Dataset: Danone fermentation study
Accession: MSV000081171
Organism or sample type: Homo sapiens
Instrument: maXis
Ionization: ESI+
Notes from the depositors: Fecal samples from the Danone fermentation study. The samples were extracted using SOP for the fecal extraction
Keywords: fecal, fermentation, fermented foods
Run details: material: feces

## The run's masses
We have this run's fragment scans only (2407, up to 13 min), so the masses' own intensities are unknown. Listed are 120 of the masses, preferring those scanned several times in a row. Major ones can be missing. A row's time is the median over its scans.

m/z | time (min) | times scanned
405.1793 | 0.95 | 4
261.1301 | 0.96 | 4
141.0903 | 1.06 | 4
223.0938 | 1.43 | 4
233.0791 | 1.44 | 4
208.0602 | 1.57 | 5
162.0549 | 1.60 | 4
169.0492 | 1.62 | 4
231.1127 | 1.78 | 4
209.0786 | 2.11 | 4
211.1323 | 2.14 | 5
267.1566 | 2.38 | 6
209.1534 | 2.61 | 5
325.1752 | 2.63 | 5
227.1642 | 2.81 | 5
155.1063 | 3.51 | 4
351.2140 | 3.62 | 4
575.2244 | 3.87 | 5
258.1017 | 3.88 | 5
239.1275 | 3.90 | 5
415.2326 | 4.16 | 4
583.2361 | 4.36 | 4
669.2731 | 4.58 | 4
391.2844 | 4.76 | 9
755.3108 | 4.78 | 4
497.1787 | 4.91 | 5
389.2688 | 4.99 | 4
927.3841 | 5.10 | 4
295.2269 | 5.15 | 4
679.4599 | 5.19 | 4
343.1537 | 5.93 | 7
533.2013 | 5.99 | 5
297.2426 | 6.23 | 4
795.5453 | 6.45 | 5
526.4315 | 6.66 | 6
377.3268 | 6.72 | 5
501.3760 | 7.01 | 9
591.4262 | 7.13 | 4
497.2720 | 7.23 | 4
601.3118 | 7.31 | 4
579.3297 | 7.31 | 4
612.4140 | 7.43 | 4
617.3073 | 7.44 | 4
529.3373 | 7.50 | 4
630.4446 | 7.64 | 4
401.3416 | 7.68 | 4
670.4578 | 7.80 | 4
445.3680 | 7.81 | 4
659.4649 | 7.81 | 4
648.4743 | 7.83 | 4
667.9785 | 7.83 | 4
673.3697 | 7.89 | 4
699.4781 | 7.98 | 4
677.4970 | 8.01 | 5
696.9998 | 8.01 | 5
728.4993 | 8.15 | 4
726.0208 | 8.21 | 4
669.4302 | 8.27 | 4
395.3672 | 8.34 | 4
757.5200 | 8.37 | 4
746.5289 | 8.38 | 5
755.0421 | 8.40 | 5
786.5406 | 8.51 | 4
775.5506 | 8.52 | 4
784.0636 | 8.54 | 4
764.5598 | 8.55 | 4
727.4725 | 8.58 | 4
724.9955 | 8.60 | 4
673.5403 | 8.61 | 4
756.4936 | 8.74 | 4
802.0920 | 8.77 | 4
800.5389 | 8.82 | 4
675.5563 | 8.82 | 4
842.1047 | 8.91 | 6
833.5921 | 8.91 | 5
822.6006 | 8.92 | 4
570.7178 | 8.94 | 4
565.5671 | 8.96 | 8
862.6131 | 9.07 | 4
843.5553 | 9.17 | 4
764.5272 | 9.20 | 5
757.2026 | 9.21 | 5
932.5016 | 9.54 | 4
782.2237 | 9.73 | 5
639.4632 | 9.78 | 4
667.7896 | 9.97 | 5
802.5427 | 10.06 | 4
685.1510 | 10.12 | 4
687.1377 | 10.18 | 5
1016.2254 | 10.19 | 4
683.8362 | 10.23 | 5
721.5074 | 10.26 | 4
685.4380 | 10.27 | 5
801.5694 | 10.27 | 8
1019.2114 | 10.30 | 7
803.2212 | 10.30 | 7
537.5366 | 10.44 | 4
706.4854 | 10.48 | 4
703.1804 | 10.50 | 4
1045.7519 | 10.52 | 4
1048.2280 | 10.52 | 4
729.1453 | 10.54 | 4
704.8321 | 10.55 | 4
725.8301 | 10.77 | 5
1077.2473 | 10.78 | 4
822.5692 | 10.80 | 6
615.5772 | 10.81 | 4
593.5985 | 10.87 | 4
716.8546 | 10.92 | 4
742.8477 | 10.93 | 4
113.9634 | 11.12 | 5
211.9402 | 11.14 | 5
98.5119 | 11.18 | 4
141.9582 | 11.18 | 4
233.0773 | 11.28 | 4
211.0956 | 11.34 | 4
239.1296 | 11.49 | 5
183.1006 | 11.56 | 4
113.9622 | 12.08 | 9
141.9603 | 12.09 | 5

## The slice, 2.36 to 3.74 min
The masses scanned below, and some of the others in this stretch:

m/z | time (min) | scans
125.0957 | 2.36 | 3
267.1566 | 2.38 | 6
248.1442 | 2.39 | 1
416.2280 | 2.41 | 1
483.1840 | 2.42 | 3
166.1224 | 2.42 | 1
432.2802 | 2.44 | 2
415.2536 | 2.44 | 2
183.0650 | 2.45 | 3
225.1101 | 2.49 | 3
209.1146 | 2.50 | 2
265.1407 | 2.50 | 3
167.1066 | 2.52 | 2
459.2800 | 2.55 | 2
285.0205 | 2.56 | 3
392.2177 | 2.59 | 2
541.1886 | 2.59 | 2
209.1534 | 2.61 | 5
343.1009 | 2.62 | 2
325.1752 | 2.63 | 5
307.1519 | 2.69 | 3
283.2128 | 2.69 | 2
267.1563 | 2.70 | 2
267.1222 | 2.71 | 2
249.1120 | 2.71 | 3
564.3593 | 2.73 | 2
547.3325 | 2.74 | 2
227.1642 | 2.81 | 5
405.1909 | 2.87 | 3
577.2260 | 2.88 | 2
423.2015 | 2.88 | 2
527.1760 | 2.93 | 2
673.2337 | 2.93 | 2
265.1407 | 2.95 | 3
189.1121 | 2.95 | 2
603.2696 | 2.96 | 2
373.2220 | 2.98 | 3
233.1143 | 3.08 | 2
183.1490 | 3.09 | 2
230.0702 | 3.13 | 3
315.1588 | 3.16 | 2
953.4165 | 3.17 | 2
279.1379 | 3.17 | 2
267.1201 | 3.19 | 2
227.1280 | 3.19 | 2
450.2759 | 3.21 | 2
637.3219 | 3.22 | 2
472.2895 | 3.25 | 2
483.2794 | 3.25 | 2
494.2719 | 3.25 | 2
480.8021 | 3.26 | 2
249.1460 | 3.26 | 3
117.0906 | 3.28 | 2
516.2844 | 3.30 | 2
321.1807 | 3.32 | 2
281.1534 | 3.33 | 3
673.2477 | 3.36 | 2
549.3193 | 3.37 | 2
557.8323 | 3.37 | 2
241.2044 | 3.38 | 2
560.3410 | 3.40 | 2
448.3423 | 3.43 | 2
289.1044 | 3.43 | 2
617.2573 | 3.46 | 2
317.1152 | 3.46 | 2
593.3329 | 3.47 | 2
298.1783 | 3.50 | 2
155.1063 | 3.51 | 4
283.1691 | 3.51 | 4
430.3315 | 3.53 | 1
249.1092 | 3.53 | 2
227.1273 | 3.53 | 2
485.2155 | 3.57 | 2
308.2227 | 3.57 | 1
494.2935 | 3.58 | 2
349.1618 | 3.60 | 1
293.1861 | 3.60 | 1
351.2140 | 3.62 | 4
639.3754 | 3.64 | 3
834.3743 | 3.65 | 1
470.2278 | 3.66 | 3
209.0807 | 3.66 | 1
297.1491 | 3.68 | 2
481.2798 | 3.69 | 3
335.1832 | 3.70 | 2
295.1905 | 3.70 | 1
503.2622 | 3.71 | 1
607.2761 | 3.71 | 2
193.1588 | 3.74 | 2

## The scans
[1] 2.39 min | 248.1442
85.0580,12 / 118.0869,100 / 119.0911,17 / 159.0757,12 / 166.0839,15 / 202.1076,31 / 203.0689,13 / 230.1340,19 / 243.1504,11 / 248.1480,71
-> Losses from the precursor: H2O to 230.1340. Low-mass fragments fit 118.0869 C5H12NO2+. No formula scored well. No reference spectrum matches.

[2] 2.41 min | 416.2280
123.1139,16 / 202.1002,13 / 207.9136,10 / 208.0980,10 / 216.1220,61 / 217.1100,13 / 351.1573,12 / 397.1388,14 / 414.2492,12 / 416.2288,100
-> The ion is C20H34NO8+. A better scan would help confirm this.

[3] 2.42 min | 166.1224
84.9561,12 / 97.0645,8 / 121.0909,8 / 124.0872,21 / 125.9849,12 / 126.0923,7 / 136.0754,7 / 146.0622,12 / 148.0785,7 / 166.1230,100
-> Tentative composition C10H16NO+.

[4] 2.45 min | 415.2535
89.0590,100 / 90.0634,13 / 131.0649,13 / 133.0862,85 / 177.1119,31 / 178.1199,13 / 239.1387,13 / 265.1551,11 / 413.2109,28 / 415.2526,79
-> Likely Nonaethylene glycol, OCCOCCOCCOCCOCCOCCOCCOCCOCCO (C18H38O10, [M+H]+).
Candidates for C18H38O10 [M+H]+, with the chance of each:
- 0.80 Nonaethylene glycol, OCCOCCOCCOCCOCCOCCOCCOCCOCCO
- 0.05 OCCOCCOCCOCC(COCCO)COCCOCCOCCO
- 0.04 COCOCOCCCOCOCCCOCOCCCOCCOCCO
- 0.11 other
Annotated peaks:
- 415.2526 = C18H39O10+ (precursor)
- 177.1119 = C8H17O4+
- 133.0862 = C6H13O3+
- 89.0590 = C4H9O2+

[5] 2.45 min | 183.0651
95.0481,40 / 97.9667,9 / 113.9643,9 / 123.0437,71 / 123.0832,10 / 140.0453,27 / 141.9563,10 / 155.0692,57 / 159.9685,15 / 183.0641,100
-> [M+H]+ of C9H10O4; best candidate, uncertain: Syringaldehyde, COc1cc(C=O)cc(OC)c1O. Class: Phenols. A better scan would help confirm this.
Candidates for C9H10O4 [M+H]+, with the chance of each:
- 0.66 Syringaldehyde, COc1cc(C=O)cc(OC)c1O
- 0.34 other
Annotated peaks:
- 183.0641 = C9H11O4+ (precursor)
- 155.0692 = C8H11O3+ (loss of CO)
- 123.0437 = C7H7O2+ (loss of C2H4O2)
- 95.0481 = C6H7O+ (loss of C3H4O3)

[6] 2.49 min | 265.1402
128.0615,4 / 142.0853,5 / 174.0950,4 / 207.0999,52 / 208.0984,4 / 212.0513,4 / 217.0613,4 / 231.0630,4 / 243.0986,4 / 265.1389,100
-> Tentative composition C13H22NaO4+. A better scan would help confirm this.
Annotated peaks:
- 265.1389 = C13H22NaO4+ (precursor)
- 207.0999 = C10H16NaO3+ (loss of C3H6O)

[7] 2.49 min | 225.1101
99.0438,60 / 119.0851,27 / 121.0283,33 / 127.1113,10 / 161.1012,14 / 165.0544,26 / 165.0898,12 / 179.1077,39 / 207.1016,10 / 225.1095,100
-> Tentative composition C10H18NaO4+. A better scan would help confirm this.

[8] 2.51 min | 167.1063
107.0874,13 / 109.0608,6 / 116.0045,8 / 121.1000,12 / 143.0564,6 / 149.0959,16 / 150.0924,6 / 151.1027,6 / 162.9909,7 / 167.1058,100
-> Likely formula C10H14O2 ([M+H]+, ion C10H15O2+).

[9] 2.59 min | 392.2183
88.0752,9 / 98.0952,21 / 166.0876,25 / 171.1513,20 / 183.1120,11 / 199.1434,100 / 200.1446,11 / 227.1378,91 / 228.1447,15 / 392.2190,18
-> Likely formula C20H29N3O5 ([M+H]+, ion C20H30N3O5+).
Candidates for C20H29N3O5 [M+H]+, with the chance of each:
- 0.08 CCC(C)C(NC(=O)C1CC(O)CN1)C(=O)NC(Cc1ccccc1)C(=O)O (in silico)
- 0.03 CC(C)CC(NC(=O)C1CC(O)CN1)C(=O)NC(Cc1ccccc1)C(=O)O (in silico)
- 0.89 other
Annotated peaks:
- 227.1378 = C11H19N2O3+
- 199.1434 = C10H19N2O2+
- 183.1120 = C9H15N2O2+
- 88.0752 = C4H10NO+

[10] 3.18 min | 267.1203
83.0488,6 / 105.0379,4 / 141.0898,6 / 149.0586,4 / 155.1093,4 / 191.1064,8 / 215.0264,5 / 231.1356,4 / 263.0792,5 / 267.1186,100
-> Tentative composition C12H20NaO5+. A better scan would help confirm this.

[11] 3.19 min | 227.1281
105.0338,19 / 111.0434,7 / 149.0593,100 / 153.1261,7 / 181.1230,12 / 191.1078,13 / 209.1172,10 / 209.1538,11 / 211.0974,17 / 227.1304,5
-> Likely formula C12H18O4 ([M+H]+, ion C12H19O4+).
Annotated peaks:
- 211.0974 = C11H15O4+ (loss of CH4)
- 209.1172 = C12H17O3+ (loss of H2O)
- 181.1230 = C11H17O2+ (loss of CH2O2)
- 149.0593 = C9H9O2+
- 111.0434 = C6H7O2+
- 105.0338 = C7H5O+

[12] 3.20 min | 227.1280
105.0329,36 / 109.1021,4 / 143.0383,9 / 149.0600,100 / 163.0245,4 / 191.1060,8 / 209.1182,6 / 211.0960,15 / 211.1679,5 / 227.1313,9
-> Likely formula C12H18O4 ([M+H]+, ion C12H19O4+). A better scan would help confirm this.
Candidates for C12H18O4 [M+H]+, with the chance of each:
- 0.13 Phomopsiketone G, CCCC(O)C1OCC2=C1C(O)CCC2=O
- 0.12 Senkyunolide N, CCCCC1OC(=O)C2=C1CCC(O)C2O
- 0.75 other
Annotated peaks:
- 211.0960 = C11H15O4+ (loss of CH4)
- 191.1060 = C12H15O2+ (loss of 2 H2O)
- 149.0600 = C9H9O2+
- 105.0329 = C7H5O+

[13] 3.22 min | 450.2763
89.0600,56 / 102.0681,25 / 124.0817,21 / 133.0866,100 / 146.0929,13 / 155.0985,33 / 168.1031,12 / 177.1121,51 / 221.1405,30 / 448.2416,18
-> Low-mass fragments fit 133.0866 C6H13O3+, 89.0600 C4H9O2+. No formula scored well. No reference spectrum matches.

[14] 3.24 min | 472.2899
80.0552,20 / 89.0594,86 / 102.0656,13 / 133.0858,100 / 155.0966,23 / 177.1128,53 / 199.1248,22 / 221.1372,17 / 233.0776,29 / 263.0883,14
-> The ion is C24H42NO8+. A better scan would help confirm this.
Annotated peaks:
- 221.1372 = C10H21O5+
- 177.1128 = C8H17O4+
- 133.0858 = C6H13O3+
- 89.0594 = C4H9O2+

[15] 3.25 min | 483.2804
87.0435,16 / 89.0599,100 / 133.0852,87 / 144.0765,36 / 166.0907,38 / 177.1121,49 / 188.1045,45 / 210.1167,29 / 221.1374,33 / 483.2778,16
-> Low-mass fragments fit 89.0599 C4H9O2+, 87.0435 C4H7O2+. No formula scored well. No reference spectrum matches.

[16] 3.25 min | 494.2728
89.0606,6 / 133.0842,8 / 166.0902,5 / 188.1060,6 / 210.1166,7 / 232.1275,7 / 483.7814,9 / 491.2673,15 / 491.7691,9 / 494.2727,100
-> Tentative composition C24H41NNaO8+. Another ion of the same compound would help confirm this.

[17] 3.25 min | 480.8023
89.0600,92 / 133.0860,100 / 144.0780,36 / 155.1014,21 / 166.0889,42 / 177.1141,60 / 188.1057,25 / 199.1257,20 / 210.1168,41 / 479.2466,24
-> Low-mass fragments fit 133.0860 C6H13O3+, 89.0600 C4H9O2+. No formula scored well. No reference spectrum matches.

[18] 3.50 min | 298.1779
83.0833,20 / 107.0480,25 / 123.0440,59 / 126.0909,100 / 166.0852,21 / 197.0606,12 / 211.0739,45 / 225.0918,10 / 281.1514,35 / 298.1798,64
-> Losses from the precursor: NH3 to 281.1514. Low-mass fragments fit 123.0440 C7H7O2+. Formula candidates: C11H28N3O4S+, score 0.29. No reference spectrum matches.

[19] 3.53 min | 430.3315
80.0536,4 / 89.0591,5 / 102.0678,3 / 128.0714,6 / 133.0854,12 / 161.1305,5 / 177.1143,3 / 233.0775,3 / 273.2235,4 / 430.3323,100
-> The ion is C27H44NO3+.

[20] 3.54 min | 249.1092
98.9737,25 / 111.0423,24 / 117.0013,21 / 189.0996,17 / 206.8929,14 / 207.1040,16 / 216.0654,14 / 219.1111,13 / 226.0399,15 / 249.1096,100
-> Tentative composition C12H18NaO4+. A better scan would help confirm this.

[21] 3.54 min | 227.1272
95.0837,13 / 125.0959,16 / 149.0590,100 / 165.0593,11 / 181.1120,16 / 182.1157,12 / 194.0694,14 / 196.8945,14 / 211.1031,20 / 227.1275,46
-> Tentative composition C12H19O4+.
Annotated peaks:
- 227.1275 = C12H19O4+ (precursor)
- 149.0590 = C9H9O2+
- 125.0959 = C8H13O+

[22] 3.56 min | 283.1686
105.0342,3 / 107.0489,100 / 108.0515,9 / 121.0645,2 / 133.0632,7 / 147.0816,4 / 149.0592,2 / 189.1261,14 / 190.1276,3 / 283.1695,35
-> The ion is C19H23O2+. A better scan would help confirm this.
Annotated peaks:
- 283.1695 = C19H23O2+ (precursor)
- 189.1261 = C13H17O+ (loss of C6H6O)
- 107.0489 = C7H7O+

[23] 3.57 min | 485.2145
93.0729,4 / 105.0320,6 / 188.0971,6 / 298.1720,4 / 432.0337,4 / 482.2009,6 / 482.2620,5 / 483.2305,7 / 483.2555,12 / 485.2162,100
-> Tentative composition C25H34NaO8+. A better scan would help confirm this.

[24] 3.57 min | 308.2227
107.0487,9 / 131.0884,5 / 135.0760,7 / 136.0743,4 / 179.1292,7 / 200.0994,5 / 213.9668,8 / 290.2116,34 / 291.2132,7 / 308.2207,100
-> Likely formula C18H29NO3 ([M+H]+, ion C18H30NO3+).

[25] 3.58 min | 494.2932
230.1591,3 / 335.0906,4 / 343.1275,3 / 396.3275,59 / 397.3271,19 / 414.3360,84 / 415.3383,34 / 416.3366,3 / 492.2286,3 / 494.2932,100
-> Likely formula C27H43NO5S ([M+H]+, ion C27H44NO5S+).
Annotated peaks:
- 494.2932 = C27H44NO5S+ (precursor)
- 414.3360 = C27H44NO2+ (loss of SO3)
- 396.3275 = C27H42NO+ (loss of H2O4S)

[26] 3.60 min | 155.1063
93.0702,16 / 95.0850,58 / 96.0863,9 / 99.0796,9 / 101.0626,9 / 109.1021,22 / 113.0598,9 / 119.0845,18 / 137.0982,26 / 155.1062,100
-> Likely formula C9H14O2 ([M+H]+, ion C9H15O2+). A better scan would help confirm this.
Candidates for C9H14O2 [M+H]+, with the chance of each:
- 0.14 5-pent-1-enyloxolan-2-one, CCCC=CC1CCC(=O)O1
- 0.03 5-(3-methylbut-1-enyl)oxolan-2-one, CC(C)C=CC1CCC(=O)O1
- 0.83 other
Annotated peaks:
- 155.1062 = C9H15O2+ (precursor)
- 119.0845 = C9H11+ (loss of 2 H2O)
- 113.0598 = C6H9O2+ (loss of C3H6)
- 99.0796 = C6H11O+ (loss of C3H4O)
- 95.0850 = C7H11+ (loss of C2H4O2)
- 93.0702 = C7H9+ (loss of C2H6O2)

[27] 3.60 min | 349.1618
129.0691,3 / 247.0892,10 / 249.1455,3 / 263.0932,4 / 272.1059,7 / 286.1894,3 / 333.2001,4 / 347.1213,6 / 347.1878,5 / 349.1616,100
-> Low-mass fragments fit 129.0691 C10H9+. No formula scored well. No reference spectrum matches.

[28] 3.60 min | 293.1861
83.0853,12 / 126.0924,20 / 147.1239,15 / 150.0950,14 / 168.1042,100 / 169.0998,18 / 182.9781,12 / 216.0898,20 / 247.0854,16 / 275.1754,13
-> Losses from the precursor: H2O to 275.1754. Low-mass fragments fit 147.1239 C5H15N4O+, 83.0853 C6H11+. No formula scored well. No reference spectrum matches.

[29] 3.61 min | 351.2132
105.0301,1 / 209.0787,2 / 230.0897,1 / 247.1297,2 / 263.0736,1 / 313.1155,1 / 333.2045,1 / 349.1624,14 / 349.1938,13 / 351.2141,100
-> Tentative composition C18H32NaO5+. A better scan would help confirm this.

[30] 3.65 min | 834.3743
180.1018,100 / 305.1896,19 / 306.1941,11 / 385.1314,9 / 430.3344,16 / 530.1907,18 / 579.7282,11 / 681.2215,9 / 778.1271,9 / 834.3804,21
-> No formula scored well. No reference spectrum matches.

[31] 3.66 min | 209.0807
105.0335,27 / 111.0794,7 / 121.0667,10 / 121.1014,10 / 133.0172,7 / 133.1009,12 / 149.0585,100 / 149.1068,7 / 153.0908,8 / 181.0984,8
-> Tentative composition C11H13O4+.

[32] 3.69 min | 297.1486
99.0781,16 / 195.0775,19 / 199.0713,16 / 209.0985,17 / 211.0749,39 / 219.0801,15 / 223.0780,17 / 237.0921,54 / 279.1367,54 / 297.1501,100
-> The ion is C19H21O3+.

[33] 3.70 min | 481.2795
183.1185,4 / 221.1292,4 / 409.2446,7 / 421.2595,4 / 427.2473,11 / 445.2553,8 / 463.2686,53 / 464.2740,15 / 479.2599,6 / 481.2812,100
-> Tentative composition C26H41O8+. Another ion of the same compound would help confirm this.
Annotated peaks:
- 481.2812 = C26H41O8+ (precursor)
- 463.2686 = C26H39O7+ (loss of H2O)
- 445.2553 = C26H37O6+ (loss of 2 H2O)
- 427.2473 = C26H35O5+ (loss of 3 H2O)
- 421.2595 = C24H37O6+ (loss of C2H4O2)

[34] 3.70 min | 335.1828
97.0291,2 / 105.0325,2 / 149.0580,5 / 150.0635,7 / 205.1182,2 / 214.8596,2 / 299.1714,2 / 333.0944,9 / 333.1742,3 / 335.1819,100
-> Tentative composition C17H28NaO5+. Another ion of the same compound would help confirm this.

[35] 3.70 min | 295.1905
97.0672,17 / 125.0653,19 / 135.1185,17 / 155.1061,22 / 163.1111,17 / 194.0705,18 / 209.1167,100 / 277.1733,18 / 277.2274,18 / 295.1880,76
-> The ion is C17H27O4+.

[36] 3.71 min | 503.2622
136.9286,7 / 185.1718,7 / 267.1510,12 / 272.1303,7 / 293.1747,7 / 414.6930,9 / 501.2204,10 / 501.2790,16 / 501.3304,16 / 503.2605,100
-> Tentative composition C26H40NaO8+. A better scan would help confirm this.

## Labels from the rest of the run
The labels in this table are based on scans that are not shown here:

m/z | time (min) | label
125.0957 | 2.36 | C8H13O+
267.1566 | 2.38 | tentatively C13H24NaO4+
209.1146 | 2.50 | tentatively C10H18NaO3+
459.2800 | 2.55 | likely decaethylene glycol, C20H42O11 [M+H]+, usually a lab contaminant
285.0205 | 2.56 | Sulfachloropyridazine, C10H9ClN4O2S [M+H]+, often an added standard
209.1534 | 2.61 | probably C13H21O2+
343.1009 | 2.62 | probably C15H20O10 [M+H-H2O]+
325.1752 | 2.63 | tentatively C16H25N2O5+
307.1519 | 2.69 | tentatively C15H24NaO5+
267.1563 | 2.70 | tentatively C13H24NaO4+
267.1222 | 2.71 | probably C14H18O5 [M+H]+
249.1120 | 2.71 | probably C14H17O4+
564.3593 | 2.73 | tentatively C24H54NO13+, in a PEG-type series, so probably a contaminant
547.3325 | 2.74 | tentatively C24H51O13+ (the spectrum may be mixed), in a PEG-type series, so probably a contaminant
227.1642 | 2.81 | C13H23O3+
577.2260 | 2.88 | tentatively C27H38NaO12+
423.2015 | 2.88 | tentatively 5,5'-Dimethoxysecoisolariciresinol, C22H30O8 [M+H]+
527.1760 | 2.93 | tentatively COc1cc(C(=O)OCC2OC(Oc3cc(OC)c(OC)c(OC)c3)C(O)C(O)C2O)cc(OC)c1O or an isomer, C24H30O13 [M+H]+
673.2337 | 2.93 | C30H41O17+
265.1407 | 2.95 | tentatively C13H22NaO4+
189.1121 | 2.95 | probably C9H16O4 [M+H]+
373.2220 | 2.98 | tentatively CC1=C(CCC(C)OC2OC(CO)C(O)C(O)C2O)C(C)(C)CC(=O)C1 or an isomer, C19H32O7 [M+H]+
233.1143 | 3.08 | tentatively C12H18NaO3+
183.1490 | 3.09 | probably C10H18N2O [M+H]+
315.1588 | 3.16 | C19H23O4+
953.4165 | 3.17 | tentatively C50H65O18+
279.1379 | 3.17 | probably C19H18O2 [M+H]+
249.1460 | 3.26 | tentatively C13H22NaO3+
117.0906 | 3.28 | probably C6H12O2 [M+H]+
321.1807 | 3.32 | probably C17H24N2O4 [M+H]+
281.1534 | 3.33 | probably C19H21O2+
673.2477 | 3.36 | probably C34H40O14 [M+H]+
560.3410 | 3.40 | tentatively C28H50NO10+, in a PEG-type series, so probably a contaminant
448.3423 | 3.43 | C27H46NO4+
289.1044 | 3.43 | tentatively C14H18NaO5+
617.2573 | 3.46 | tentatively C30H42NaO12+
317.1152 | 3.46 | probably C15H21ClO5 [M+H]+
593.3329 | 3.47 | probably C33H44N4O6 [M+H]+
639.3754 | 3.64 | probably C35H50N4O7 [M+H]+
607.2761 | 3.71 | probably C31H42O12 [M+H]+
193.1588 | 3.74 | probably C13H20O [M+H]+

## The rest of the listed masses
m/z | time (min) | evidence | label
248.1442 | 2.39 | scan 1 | unassigned
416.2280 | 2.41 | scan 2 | probably C20H34NO8+
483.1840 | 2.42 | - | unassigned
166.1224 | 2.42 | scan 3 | tentatively C10H16NO+
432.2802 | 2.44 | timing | probably [M+NH4]+ of the molecule that gives 415.2536 (likely Nonaethylene glycol), usually a lab contaminant
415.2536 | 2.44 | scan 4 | likely Nonaethylene glycol, C18H38O10 [M+H]+, usually a lab contaminant
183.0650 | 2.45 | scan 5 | tentatively Syringaldehyde, C9H10O4 [M+H]+
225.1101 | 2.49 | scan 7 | tentatively C10H18NaO4+
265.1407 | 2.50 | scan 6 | tentatively C13H22NaO4+
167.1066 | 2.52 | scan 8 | probably C10H14O2 [M+H]+
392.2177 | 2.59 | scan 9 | probably C20H29N3O5 [M+H]+
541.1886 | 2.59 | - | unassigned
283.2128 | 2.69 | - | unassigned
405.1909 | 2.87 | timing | probably [M+H-H2O]+ of the molecule that gives 423.2015 (tentatively 5,5'-Dimethoxysecoisolariciresinol)
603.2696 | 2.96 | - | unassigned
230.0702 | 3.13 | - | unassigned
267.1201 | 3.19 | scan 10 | tentatively C12H20NaO5+
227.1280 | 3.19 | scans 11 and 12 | probably C12H18O4 [M+H]+
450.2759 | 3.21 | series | likely an ethoxylated polymer, one of a series 44.026 Da apart in neutral mass
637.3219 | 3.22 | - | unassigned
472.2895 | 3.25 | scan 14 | probably C24H42NO8+, in a PEG-type series, so probably a contaminant
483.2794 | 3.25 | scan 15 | unassigned
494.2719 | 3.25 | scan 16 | tentatively C24H41NNaO8+
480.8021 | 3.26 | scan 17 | unassigned
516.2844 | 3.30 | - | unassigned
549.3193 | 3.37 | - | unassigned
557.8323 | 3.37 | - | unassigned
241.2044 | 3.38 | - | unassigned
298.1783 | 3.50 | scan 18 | unassigned
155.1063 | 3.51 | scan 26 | probably C9H14O2 [M+H]+
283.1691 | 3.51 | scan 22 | probably C19H23O2+
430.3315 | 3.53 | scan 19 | probably C27H44NO3+
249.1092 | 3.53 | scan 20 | tentatively C12H18NaO4+
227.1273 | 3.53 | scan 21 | tentatively C12H19O4+
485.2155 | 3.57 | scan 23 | tentatively C25H34NaO8+
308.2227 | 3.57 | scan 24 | probably C18H29NO3 [M+H]+
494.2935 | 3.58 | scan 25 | probably C27H43NO5S [M+H]+
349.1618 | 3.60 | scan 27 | unassigned
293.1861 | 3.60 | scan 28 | unassigned
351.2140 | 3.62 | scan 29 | tentatively C18H32NaO5+
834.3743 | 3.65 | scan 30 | unassigned
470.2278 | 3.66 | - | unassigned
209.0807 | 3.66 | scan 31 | tentatively C11H13O4+
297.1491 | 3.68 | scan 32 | probably C19H21O3+
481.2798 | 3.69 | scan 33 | tentatively C26H41O8+
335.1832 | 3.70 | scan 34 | tentatively C17H28NaO5+
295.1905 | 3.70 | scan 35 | probably C17H27O4+
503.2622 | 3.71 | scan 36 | tentatively C26H40NaO8+

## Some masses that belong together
- At 2.44 min, 2 masses probably come from one molecule, likely Nonaethylene glycol (C18H38O10), usually a lab contaminant: 415.2536 [M+H]+ and 432.2802 [M+NH4]+.
- At 2.88 min, 2 masses probably come from one molecule, tentatively 5,5'-Dimethoxysecoisolariciresinol (C22H30O8): 423.2015 [M+H]+ and 405.1909 [M+H-H2O]+.